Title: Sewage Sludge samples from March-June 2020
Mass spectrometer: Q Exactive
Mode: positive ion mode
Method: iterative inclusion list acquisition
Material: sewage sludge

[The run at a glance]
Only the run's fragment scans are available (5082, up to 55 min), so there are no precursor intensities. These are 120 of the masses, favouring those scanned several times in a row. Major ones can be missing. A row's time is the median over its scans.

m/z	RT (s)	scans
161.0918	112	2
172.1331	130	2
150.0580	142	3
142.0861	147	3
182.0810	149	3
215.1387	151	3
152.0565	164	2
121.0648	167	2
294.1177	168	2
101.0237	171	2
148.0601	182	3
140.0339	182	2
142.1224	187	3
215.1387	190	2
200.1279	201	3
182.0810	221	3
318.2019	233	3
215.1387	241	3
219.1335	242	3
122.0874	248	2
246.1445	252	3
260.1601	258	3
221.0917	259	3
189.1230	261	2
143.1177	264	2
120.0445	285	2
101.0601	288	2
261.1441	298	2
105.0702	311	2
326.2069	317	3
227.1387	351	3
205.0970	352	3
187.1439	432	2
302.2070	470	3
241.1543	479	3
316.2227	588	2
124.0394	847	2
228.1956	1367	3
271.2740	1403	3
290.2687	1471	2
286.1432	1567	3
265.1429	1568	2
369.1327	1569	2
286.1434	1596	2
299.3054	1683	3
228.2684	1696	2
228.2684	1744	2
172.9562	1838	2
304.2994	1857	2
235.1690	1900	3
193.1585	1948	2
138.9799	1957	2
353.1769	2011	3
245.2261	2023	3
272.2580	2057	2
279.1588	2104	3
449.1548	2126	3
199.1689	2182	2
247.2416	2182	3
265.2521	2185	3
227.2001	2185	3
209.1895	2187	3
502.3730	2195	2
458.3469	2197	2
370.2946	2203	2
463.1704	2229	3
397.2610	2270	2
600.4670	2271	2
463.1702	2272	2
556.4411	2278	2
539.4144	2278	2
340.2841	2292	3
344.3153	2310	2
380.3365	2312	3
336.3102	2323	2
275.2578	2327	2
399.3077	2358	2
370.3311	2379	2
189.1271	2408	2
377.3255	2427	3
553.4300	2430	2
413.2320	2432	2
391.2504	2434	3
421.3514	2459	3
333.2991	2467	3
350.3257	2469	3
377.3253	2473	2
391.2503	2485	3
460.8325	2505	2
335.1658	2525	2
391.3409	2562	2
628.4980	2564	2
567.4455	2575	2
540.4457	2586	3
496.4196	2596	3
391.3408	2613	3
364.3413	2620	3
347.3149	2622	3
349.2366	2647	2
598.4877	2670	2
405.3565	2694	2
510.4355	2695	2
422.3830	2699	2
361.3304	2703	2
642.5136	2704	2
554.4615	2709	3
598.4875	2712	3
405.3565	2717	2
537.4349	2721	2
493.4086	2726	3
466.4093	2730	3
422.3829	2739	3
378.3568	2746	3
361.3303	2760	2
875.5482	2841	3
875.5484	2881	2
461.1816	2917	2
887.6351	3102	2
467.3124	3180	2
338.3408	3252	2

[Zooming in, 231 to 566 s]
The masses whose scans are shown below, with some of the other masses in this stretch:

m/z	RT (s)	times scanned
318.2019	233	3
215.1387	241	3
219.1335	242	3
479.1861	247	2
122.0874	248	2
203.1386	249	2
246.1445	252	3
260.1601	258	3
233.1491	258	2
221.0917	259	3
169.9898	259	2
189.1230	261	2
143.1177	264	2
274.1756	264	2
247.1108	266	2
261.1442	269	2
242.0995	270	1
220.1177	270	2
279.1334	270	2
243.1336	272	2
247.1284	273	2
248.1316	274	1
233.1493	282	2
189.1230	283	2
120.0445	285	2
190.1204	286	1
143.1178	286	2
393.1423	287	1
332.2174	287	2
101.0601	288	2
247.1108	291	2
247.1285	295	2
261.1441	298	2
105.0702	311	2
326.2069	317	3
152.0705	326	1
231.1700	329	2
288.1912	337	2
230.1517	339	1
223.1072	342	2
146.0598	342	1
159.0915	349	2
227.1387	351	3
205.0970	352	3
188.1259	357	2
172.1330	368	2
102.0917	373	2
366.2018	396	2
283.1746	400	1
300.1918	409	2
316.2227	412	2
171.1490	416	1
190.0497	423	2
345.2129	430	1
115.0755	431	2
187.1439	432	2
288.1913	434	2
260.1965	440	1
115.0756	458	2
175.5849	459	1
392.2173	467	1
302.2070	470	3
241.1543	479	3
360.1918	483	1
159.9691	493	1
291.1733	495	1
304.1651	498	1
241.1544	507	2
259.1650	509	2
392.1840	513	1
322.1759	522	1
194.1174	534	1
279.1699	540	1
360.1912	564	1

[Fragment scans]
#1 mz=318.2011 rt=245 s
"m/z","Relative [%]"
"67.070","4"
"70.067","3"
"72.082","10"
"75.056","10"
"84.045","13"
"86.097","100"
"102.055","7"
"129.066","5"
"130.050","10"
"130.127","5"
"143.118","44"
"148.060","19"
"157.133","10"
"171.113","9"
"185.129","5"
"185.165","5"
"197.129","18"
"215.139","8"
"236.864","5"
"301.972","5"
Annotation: Small ions: 130.050 C5H8NO3+, 129.066 C5H9N2O2+, 102.055 C4H8NO2+, 86.097 C5H12N+, 84.045 C4H6NO+, 75.056 C2H7N2O+. Often a marker: 86.097 (leucine or isoleucine immonium); isomers are possible. No confident formula. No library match.

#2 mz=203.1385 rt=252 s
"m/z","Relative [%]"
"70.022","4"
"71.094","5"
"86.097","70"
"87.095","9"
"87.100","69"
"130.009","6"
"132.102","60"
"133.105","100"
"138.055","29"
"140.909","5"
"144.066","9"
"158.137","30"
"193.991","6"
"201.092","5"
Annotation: Likely formula C9H18N2O3 ([M+H]+, ion C9H19N2O3+). Some main peaks are unassigned, so the spectrum may be mixed.

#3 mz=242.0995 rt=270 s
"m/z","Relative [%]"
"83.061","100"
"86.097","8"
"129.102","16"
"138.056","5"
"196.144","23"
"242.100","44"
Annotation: Ion formula C9H17NNaO5+; adduct and structure open. This scan alone may not settle the call. Some main peaks are unassigned, so the spectrum may be mixed.

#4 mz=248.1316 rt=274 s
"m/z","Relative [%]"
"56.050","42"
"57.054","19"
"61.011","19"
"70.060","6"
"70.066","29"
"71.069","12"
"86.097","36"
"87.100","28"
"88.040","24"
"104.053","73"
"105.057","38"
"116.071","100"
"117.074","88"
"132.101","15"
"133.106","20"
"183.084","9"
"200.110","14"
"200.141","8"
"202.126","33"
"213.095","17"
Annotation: Mass differences fit H2O + NH3 to 213.095, CH2O2 to 202.126. Small ions: 116.071 C5H10NO2+, 88.040 C3H6NO2+, 86.097 C5H12N+. Often a marker: 86.097 (leucine or isoleucine immonium); isomers are possible. No confident formula. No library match.

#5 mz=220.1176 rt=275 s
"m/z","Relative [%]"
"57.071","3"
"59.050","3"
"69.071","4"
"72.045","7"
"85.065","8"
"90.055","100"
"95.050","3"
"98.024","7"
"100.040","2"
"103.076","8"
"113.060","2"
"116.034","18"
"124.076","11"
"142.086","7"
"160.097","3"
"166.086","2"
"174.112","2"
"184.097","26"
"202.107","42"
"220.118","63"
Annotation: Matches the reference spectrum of pantothenic acid. Formula C9H17NO5, ion [M+H]+, structure CC(C)(CO)C(O)C(=O)NCCC(=O)O. (Organooxygen compounds).
Fragment ions:
- 220.118 = precursor
- 202.107 = C9H16NO4+ loss of H2O
- 184.097 = C9H14NO3+ loss of 2 H2O
- 174.112 = C8H16NO3+ loss of CH2O2
- 166.086 = C9H12NO2+ loss of 3 H2O
- 160.097 = C7H14NO3+ (*CNC(=O)C(O)C(C)(C)CO)
- 142.086 = C7H12NO2+ loss of C2H6O3
- 124.076 = C7H10NO+
- 116.034 = C4H6NO3+ (*C(=O)NCCC(=O)O)
- 113.060 = C6H9O2+
- 103.076 = C5H11O2+ (*C(O)C(C)(C)CO)
- 100.040 = C4H6NO2+
- 98.024 = C4H4NO2+
- 95.050 = C6H7O+
- 90.055 = C3H8NO2+
- 85.065 = C5H9O+
- 72.045 = C3H6NO+
- 69.071 = C5H9+
- 59.050 = C3H7O+
- 57.071 = C4H9+

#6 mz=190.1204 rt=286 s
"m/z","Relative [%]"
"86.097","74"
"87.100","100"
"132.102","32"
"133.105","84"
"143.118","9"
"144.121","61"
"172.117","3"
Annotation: Small ions: 143.118 C7H15N2O+, 132.102 C6H14NO2+, 86.097 C5H12N+. Often a marker: 86.097 (leucine or isoleucine immonium); isomers are possible. No confident formula. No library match.

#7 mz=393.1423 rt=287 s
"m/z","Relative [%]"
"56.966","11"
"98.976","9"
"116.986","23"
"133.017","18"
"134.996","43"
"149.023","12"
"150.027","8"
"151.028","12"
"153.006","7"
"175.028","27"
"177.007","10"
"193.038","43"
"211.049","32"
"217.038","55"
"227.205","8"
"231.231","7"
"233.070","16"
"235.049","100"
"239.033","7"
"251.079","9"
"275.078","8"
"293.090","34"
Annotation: Likely calcium adduct ion: CaC15H29O9+. Estimated probability 0.76.

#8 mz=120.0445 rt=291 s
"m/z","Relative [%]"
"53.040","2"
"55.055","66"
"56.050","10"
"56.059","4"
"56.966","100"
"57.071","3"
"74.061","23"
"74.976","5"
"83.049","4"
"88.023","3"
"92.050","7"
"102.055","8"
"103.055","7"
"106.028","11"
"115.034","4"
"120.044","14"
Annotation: Tentative composition C7H6NO+. This scan alone may not settle the call. Some main peaks are unassigned, so the spectrum may be mixed.

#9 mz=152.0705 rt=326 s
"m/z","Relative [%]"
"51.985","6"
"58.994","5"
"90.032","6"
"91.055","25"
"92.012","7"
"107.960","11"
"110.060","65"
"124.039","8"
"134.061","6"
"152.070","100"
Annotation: Likely Acetaminophen, CC(=O)Nc1ccc(O)cc1 (C8H9NO2, [M+H]+). Estimated probability 0.75.
Chance of each structure for C8H9NO2 [M+H]+:
- 75% Acetaminophen, CC(=O)Nc1ccc(O)cc1
- 25% not listed
Fragment ions:
- 152.070 = precursor
- 134.061 = C8H8NO+ loss of H2O
- 124.039 = C6H6NO2+ loss of C2H4
- 110.060 = C6H8NO+ loss of C2H2O
- 91.055 = C7H7+ loss of CH3NO2

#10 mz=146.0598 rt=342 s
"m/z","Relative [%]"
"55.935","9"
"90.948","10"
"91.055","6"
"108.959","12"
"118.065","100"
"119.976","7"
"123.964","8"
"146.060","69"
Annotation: Ion formula C9H8NO+; adduct and structure open. This scan alone may not settle the call. Estimated probability 0.98.
Fragment ions:
- 146.060 = precursor
- 118.065 = C8H8N+ loss of CO
- 91.055 = C7H7+ loss of C2HNO

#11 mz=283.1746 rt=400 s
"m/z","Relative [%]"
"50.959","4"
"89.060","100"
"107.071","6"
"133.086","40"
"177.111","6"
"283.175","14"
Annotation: Likely Hexaethylene glycol, OCCOCCOCCOCCOCCOCCO (C12H26O7, [M+H]+). Estimated probability 0.83. Class: Organooxygen compounds.
Chance of each structure for C12H26O7 [M+H]+:
- 83% Hexaethylene glycol, OCCOCCOCCOCCOCCOCCO
- 17% not listed
Fragment ions:
- 283.175 = precursor
- 133.086 = C6H13O3+ (*CCOCCOCCO)
- 107.071 = C4H11O3+ (*OCCOCCO)
- 89.060 = C4H9O2+ (*CCOCCO)

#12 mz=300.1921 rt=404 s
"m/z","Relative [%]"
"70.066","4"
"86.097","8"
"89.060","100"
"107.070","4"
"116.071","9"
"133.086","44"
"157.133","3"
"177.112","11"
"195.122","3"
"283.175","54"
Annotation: Likely formula C14H25N3O4 ([M+H]+, ion C14H26N3O4+). Estimated probability 0.70.
Fragment ions:
- 116.071 = C5H10NO2+
- 107.070 = C4H11O3+
- 86.097 = C5H12N+
- 70.066 = C4H8N+

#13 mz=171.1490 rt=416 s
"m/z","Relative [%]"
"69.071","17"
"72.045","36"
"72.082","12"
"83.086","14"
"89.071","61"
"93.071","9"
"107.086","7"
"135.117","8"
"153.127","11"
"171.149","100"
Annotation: [M+H]+ of C9H18N2O; best candidate, uncertain: 3-Cyclohexyl-1,1-dimethylurea, CN(C)C(=O)NC1CCCCC1. Estimated probability 0.60.
Chance of each structure for C9H18N2O [M+H]+:
- 60% 3-Cyclohexyl-1,1-dimethylurea, CN(C)C(=O)NC1CCCCC1
- 40% not listed
Fragment ions:
- 171.149 = precursor
- 107.086 = C8H11+
- 93.071 = C7H9+
- 89.071 = C3H9N2O+ loss of C6H10
- 83.086 = C6H11+ loss of C3H8N2O
- 72.082 = C4H10N+ loss of C5H9NO
- 72.045 = C3H6NO+ loss of C6H13N
- 69.071 = C5H9+

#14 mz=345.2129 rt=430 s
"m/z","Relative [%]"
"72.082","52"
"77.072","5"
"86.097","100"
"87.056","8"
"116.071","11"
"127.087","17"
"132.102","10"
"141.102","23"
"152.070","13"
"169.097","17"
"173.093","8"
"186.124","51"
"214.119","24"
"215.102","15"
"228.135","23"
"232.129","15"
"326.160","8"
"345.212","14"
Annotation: Likely formula C15H28N4O5 ([M+H]+, ion C15H29N4O5+). Estimated probability 0.89.
Chance of each structure for C15H28N4O5 [M+H]+:
- 17% Val-Asn-Ile, CCC(C)C(NC(=O)C(CC(N)=O)NC(=O)C(N)C(C)C)C(=O)O
- 14% Val-Asn-Leu, CC(C)CC(NC(=O)C(CC(N)=O)NC(=O)C(N)C(C)C)C(=O)O
- 69% not listed
Fragment ions:
- 345.212 = precursor
- 232.129 = C9H18N3O4+
- 228.135 = C10H18N3O3+
- 215.102 = C9H15N2O4+
- 214.119 = C9H16N3O3+
- 186.124 = C8H16N3O2+
- 173.093 = C7H13N2O3+
- 169.097 = C8H13N2O2+
- 152.070 = C8H10NO2+
- 141.102 = C7H13N2O+
- 132.102 = C6H14NO2+
- 127.087 = C6H11N2O+
- 116.071 = C5H10NO2+
- 87.056 = C3H7N2O+
- 86.097 = C5H12N+
- 77.072 = C2H9N2O+
- 72.082 = C4H10N+

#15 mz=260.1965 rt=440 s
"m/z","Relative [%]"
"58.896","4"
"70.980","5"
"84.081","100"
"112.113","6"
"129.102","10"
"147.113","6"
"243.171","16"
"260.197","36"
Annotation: Tentatively H-Lys-Leu-OH, CC(C)CC(NC(=O)C(N)CCCCN)C(=O)O or a related isomer (C12H25N3O3, [M+H]+). Estimated probability 0.57. Class: Carboxylic acids and derivatives.
Fragment ions:
- 260.197 = precursor
- 243.171 = C12H23N2O3+ loss of NH3
- 147.113 = C6H15N2O2+
- 129.102 = C6H13N2O+
- 112.113 = C7H14N+
- 84.081 = C5H10N+

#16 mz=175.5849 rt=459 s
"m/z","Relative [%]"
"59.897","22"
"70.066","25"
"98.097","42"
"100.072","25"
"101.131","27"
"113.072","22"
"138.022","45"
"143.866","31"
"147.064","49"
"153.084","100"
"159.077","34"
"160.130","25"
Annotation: No confident formula. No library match.

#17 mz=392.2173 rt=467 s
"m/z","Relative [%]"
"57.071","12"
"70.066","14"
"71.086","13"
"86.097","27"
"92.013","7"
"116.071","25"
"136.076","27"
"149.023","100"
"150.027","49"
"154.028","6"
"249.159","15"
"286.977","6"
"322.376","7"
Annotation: Tentatively Leu-Tyr-Pro, CC(C)CC(N)C(=O)NC(Cc1ccc(O)cc1)C(=O)N1CCCC1C(=O)O or a related isomer (C20H29N3O5, [M+H]+). Estimated probability 0.51.
Fragment ions:
- 149.023 = C8H5O3+
- 136.076 = C8H10NO+
- 116.071 = C5H10NO2+
- 86.097 = C5H12N+
- 71.086 = C5H11+
- 70.066 = C4H8N+
- 57.071 = C4H9+

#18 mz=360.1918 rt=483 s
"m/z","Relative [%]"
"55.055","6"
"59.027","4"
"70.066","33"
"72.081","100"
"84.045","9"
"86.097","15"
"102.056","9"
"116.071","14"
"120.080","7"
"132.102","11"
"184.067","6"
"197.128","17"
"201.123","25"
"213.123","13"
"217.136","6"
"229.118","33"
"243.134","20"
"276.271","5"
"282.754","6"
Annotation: Small ions: 116.071 C5H10NO2+, 102.056 C4H8NO2+, 86.097 C5H12N+, 84.045 C4H6NO+. Often a marker: 86.097 (leucine or isoleucine immonium); isomers are possible. No confident formula. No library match.

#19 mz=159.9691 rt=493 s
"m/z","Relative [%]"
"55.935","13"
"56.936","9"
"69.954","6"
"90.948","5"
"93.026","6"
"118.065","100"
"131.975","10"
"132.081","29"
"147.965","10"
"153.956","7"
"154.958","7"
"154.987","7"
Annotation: No confident formula. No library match.

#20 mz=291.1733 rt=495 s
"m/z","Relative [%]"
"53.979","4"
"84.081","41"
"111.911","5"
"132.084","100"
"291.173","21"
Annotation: Likely formula C13H26N2O3S ([M+H]+, ion C13H27N2O3S+). Estimated probability 0.93. Class: Carboxylic acids and derivatives. This scan alone may not settle the call.
Fragment ions:
- 291.173 = precursor
- 132.084 = C6H14NS+
- 84.081 = C5H10N+

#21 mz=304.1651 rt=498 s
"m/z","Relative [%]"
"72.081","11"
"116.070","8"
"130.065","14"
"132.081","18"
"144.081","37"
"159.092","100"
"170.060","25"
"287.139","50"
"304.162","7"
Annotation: Likely tryptophylvaline, CC(C)C(NC(=O)C(N)Cc1c[nH]c2ccccc12)C(=O)O or a close isomer (C16H21N3O3, [M+H]+). Estimated probability 0.75.
Fragment ions:
- 170.060 = C11H8NO+
- 159.092 = C10H11N2+
- 144.081 = C10H10N+
- 132.081 = C9H10N+
- 130.065 = C9H8N+
- 116.070 = C5H10NO2+
- 72.081 = C4H10N+

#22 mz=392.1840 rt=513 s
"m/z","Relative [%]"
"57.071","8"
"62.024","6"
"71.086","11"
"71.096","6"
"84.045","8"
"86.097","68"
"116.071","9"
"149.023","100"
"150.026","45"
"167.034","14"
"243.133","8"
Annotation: Small ions: 116.071 C5H10NO2+, 86.097 C5H12N+. Often a marker: 86.097 (leucine or isoleucine immonium); isomers are possible. No confident formula. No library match.

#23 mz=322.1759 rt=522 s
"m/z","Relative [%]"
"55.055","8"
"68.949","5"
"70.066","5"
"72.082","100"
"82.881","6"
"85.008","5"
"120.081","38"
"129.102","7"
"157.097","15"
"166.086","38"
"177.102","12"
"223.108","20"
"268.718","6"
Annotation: Likely Val-Gly-Phe, CC(C)C(N)C(=O)NCC(=O)NC(Cc1ccccc1)C(=O)O or a close isomer (C16H23N3O4, [M+H]+). Estimated probability 0.71. Class: Polypeptides.
Fragment ions:
- 223.108 = C11H15N2O3+ loss of C5H9NO
- 177.102 = C10H13N2O+
- 166.086 = C9H12NO2+
- 157.097 = C7H13N2O2+
- 129.102 = C6H13N2O+
- 120.081 = C8H10N+
- 72.082 = C4H10N+
- 70.066 = C4H8N+
- 55.055 = C4H7+

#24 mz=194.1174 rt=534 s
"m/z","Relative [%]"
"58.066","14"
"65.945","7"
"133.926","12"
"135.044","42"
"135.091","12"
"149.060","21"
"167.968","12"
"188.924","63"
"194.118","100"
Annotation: Ion formula C11H16NO2+; adduct and structure open. This scan alone may not settle the call.

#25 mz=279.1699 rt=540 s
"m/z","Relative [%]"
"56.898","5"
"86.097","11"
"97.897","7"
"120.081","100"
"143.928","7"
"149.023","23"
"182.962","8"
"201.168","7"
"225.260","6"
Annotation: Likely formula C15H22N2O3 ([M+H]+, ion C15H23N2O3+). Estimated probability 0.91.
Chance of each structure for C15H22N2O3 [M+H]+:
- 12% H-Leu-Phe-OH, CC(C)CC(N)C(=O)NC(Cc1ccccc1)C(=O)O
- 6% H-Phe-Leu-OH, CC(C)CC(NC(=O)C(N)Cc1ccccc1)C(=O)O
- 5% H-Ile-Phe, CCC(C)C(N)C(=O)NC(Cc1ccccc1)C(=O)O
- 3% Phenylalanylisoleucine, CCC(C)C(NC(=O)C(N)Cc1ccccc1)C(=O)O
- 74% not listed
Fragment ions:
- 149.023 = C8H5O3+
- 120.081 = C8H10N+
- 86.097 = C5H12N+

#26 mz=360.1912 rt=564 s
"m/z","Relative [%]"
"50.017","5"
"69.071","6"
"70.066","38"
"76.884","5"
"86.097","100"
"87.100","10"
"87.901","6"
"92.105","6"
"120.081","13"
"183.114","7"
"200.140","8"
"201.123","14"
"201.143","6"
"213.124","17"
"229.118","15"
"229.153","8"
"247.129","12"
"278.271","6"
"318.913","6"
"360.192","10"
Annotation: Tentatively Phe-Pro-Pro, NC(Cc1ccccc1)C(=O)N1CCCC1C(=O)N1CCCC1C(=O)O or a related isomer (C19H25N3O4, [M+H]+). Estimated probability 0.69. Class: Polypeptides. This scan alone may not settle the call.
Fragment ions:
- 360.192 = precursor
- 229.118 = C10H17N2O4+
- 213.124 = C10H17N2O3+
- 200.140 = C9H18N3O2+
- 183.114 = C9H15N2O2+
- 120.081 = C8H10N+
- 86.097 = C5H12N+
- 70.066 = C4H8N+
- 69.071 = C5H9+

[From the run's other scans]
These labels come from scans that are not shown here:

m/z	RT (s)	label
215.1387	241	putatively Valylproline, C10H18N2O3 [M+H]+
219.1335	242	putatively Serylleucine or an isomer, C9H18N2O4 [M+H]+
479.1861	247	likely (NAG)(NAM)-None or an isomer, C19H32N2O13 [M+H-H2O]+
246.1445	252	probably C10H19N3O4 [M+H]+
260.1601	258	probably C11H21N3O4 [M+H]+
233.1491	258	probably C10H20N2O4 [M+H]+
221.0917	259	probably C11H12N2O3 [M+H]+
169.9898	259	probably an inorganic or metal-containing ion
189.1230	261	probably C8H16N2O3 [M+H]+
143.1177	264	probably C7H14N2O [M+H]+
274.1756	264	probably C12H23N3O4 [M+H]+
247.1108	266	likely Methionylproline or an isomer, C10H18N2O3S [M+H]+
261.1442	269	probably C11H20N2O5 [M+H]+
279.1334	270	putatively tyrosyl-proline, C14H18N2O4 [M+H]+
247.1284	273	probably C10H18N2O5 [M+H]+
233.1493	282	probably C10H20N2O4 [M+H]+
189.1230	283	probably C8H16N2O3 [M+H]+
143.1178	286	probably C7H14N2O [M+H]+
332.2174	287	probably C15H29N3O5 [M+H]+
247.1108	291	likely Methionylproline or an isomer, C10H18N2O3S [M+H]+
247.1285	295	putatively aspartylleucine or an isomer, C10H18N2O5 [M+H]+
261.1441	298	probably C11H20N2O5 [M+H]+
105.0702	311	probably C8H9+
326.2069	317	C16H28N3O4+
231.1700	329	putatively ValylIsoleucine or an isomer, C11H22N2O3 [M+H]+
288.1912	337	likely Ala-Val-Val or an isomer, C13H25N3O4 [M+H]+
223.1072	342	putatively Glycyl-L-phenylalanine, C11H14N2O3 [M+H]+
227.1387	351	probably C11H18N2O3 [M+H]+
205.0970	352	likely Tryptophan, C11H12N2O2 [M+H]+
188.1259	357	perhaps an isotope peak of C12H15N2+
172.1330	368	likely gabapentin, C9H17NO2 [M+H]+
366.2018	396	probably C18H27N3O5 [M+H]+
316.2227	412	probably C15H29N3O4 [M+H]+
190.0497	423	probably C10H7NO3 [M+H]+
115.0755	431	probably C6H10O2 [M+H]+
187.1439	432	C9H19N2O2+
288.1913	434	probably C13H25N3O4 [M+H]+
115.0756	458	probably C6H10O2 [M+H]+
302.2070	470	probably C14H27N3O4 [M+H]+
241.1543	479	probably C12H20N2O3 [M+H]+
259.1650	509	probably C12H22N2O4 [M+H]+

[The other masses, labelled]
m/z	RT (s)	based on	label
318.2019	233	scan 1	no label
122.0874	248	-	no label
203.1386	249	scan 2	probably C9H18N2O3 [M+H]+ (the spectrum may be mixed)
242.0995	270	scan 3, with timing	probably [M+Na]+ of the molecule that gives 220.1177 (putatively pantothenic acid)
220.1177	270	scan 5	putatively pantothenic acid, C9H17NO5 [M+H]+
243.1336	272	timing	probably [M+H-H2O]+ of the molecule that gives 261.1442 (C11H20N2O5)
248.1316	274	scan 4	no label
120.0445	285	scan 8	tentatively C7H6NO+ (the spectrum may be mixed)
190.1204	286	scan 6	no label
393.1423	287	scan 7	probably a calcium adduct ion
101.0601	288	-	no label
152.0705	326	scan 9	likely Acetaminophen, C8H9NO2 [M+H]+
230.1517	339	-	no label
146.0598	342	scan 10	probably C9H8NO+
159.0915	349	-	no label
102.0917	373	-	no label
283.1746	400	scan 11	likely Hexaethylene glycol, C12H26O7 [M+H]+, usually a lab contaminant
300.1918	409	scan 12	probably C14H25N3O4 [M+H]+
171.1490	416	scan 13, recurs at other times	tentatively 3-Cyclohexyl-1,1-dimethylurea, C9H18N2O [M+H]+ (perhaps background, or a peak's tail)
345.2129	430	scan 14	probably C15H28N4O5 [M+H]+
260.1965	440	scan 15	tentatively H-Lys-Leu-OH or an isomer, C12H25N3O3 [M+H]+
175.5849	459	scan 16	no label
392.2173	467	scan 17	tentatively Leu-Tyr-Pro or an isomer, C20H29N3O5 [M+H]+
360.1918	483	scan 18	no label
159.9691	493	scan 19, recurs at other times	no label (perhaps background, or a peak's tail)
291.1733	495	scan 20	probably C13H26N2O3S [M+H]+
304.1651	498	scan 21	likely tryptophylvaline or an isomer, C16H21N3O3 [M+H]+
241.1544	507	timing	probably [M+H-H2O]+ of the molecule that gives 259.1650 (C12H22N2O4)
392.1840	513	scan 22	no label
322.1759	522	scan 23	likely Val-Gly-Phe or an isomer, C16H23N3O4 [M+H]+
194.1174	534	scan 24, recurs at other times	probably C11H16NO2+ (perhaps background, or a peak's tail)
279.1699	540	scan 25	probably C15H22N2O3 [M+H]+
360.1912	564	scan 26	tentatively Phe-Pro-Pro or an isomer, C19H25N3O4 [M+H]+

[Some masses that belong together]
- At 269 s, 2 masses probably come from one molecule, C11H20N2O5: 261.1442 [M+H]+ and 243.1336 [M+H-H2O]+.
- At 270 s, 2 masses probably come from one molecule, putatively pantothenic acid (C9H17NO5): 220.1177 [M+H]+ and 242.0995 [M+Na]+.
- At 509 s, 2 masses probably come from one molecule, C12H22N2O4: 259.1650 [M+H]+ and 241.1544 [M+H-H2O]+.